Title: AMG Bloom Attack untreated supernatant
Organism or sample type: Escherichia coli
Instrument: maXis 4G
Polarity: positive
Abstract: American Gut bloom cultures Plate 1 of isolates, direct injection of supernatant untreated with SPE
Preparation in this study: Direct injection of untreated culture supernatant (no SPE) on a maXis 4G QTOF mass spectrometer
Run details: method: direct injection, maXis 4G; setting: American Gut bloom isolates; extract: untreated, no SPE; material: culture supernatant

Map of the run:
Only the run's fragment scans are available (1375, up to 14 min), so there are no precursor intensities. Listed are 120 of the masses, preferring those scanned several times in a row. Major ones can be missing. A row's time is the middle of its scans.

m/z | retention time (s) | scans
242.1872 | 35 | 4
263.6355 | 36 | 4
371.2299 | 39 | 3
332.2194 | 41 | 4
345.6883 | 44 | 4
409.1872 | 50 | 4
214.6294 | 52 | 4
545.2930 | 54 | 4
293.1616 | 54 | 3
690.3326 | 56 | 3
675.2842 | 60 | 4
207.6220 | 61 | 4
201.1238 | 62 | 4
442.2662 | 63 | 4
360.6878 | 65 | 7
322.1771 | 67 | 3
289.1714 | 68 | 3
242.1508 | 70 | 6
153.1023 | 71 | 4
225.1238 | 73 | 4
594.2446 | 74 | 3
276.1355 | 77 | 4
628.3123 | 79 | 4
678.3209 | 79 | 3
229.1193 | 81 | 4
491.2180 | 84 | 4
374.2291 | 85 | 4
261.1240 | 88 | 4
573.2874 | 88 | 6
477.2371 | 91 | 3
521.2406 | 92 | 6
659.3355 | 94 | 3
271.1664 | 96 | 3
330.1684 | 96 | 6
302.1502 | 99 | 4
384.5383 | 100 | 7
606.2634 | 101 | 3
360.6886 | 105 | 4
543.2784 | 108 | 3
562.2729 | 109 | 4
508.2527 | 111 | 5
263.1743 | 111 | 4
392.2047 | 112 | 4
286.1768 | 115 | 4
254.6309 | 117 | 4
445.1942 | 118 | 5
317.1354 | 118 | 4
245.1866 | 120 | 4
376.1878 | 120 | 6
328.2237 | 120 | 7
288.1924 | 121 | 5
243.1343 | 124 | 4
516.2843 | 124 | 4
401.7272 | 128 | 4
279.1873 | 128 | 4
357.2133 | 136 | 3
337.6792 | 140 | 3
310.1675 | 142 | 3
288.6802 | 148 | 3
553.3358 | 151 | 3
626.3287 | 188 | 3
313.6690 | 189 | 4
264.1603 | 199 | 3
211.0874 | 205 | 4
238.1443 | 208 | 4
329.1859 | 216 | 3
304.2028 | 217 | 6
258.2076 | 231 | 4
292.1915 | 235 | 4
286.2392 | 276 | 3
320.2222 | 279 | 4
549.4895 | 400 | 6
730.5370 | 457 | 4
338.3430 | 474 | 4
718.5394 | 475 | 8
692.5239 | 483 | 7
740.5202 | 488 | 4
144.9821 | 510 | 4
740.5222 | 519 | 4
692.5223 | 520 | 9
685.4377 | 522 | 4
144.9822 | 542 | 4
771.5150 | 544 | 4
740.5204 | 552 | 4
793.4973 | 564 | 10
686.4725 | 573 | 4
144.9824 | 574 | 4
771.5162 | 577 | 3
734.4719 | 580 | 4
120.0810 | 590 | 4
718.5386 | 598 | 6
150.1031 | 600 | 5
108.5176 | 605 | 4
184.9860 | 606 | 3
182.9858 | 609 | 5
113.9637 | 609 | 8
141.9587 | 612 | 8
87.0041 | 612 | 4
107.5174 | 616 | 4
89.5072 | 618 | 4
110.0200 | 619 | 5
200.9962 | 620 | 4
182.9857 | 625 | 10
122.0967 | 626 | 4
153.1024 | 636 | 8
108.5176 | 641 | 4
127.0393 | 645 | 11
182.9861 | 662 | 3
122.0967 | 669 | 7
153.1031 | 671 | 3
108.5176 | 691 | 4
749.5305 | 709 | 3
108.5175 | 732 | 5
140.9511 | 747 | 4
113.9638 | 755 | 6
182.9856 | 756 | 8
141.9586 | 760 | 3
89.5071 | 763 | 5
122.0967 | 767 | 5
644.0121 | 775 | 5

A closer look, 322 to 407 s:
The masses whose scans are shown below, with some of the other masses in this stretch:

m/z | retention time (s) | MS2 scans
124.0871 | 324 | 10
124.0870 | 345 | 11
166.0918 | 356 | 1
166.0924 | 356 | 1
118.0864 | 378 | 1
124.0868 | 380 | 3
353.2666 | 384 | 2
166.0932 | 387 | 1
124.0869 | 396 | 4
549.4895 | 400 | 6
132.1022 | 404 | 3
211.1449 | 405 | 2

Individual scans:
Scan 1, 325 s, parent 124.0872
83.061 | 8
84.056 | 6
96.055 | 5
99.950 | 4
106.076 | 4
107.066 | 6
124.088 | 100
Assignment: Ion formula C6H10N3+; adduct and structure open.
Assigned peaks: 83.061: C4H7N2+; 84.056: C3H6N3+; 96.055: C4H6N3+; 124.088: C6H10N3+ precursor

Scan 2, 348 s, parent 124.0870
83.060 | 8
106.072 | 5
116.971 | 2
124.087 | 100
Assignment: Ion formula C6H10N3+; adduct and structure open.
Assigned peaks: 83.060: C4H7N2+; 124.087: C6H10N3+ precursor

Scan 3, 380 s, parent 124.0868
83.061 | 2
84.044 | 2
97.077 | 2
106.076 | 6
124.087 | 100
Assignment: Ion formula probably C6H10N3+.

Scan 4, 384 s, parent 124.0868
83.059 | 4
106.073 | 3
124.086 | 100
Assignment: Ion formula probably C6H10N3+. This scan alone may not settle the call.

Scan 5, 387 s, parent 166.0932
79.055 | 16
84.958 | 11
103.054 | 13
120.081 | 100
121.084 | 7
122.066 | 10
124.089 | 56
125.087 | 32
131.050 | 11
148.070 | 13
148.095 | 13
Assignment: No confident formula. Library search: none.

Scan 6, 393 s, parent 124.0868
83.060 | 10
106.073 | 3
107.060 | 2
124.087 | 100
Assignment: Ion formula C6H10N3+; adduct and structure open.
Assigned peaks: 83.060: C4H7N2+; 107.060: C6H7N2+; 124.087: C6H10N3+ precursor

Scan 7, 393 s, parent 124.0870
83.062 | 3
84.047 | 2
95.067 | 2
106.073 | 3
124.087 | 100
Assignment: Ion formula probably C6H10N3+.

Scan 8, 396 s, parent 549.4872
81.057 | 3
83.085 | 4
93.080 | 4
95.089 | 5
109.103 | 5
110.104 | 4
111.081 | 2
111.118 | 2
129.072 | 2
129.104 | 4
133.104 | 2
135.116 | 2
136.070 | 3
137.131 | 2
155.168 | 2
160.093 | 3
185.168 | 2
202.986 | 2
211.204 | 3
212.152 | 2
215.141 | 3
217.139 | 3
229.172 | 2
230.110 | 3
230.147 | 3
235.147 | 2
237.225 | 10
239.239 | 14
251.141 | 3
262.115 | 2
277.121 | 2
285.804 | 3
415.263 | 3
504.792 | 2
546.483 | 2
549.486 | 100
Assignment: Fragments with one fitting formula: 111.118 C8H15+, 111.081 C7H11O+, 83.085 C6H11+. No confident formula. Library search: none.

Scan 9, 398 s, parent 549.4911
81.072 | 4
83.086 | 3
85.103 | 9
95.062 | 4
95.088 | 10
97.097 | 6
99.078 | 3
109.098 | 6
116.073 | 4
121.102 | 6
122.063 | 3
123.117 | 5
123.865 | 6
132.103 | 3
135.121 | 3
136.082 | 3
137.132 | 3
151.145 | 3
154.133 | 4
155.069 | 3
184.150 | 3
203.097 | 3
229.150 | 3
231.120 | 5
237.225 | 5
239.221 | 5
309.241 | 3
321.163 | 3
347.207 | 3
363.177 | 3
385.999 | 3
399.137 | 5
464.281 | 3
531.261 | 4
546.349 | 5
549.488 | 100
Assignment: Ion formula probably C35H65O4+. This scan alone may not settle the call.

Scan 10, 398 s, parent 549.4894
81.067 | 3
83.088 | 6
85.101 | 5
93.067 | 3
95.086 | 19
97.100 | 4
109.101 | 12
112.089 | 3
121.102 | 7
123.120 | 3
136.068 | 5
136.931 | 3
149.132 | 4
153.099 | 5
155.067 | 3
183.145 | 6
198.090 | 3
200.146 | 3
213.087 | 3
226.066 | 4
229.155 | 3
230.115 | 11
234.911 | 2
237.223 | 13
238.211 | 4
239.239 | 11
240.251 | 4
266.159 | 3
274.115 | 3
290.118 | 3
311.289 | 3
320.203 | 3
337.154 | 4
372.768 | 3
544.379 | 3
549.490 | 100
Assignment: Ion formula probably C35H65O4+.

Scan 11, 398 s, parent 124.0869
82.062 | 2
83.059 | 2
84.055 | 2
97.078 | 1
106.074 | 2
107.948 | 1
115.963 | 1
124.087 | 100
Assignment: Ion formula probably C6H10N3+.

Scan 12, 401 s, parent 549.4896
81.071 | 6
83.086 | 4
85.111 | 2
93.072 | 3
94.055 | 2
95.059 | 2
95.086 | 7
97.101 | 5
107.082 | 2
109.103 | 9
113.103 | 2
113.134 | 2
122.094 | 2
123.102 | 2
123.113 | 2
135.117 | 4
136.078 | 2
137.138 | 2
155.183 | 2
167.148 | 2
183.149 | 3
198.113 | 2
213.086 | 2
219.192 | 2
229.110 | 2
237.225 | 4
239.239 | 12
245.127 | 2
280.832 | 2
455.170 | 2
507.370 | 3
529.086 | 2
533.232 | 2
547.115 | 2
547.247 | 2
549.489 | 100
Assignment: Ion formula probably C35H65O4+.

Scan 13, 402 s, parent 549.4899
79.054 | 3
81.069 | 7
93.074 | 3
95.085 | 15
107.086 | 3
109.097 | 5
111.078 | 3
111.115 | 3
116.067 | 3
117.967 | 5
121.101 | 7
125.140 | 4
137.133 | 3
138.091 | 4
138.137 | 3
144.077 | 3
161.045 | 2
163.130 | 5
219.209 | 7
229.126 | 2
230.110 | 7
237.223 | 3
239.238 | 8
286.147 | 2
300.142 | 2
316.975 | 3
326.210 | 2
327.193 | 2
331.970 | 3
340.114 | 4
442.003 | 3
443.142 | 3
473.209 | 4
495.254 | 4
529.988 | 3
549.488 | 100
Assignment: Ion formula probably C35H65O4+.

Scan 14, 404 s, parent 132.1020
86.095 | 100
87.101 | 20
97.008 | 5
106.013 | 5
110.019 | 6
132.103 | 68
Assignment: Ion formula C6H14NO2+; adduct and structure open. This scan alone may not settle the call.

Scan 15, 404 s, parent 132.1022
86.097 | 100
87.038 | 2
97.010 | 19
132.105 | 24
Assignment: Likely formula C6H13NO2 ([M+H]+, ion C6H14NO2+). Class: Carboxylic acids and derivatives.
Assigned peaks: 86.097: C5H12N+

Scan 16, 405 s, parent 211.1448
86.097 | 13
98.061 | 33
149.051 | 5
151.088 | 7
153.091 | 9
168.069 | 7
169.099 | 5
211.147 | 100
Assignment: Precursor loses C3H6 to 169.099. Fragments with one fitting formula: 98.061 C5H8NO+, 86.097 C5H12N+. Possible markers: 86.097 (leucine or isoleucine immonium). Candidate ion formulas, none certain: C11H19N2O2+ 0.33. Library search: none.

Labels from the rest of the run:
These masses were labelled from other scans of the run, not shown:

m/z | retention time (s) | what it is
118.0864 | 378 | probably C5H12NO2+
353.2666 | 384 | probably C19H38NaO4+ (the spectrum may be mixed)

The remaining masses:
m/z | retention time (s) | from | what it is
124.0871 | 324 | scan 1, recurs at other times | C6H10N3+ (perhaps background, or a peak's tail)
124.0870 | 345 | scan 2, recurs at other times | C6H10N3+ (perhaps background, or a peak's tail)
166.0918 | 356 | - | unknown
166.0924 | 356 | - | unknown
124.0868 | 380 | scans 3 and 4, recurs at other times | tentatively C6H10N3+ (perhaps background, or a peak's tail)
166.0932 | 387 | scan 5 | unknown
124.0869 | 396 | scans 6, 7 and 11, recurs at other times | C6H10N3+ (perhaps background, or a peak's tail)
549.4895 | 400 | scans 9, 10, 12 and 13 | tentatively C35H65O4+
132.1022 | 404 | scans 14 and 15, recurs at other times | probably C6H13NO2 [M+H]+ (perhaps background, or a peak's tail)
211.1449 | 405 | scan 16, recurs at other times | unknown (perhaps background, or a peak's tail)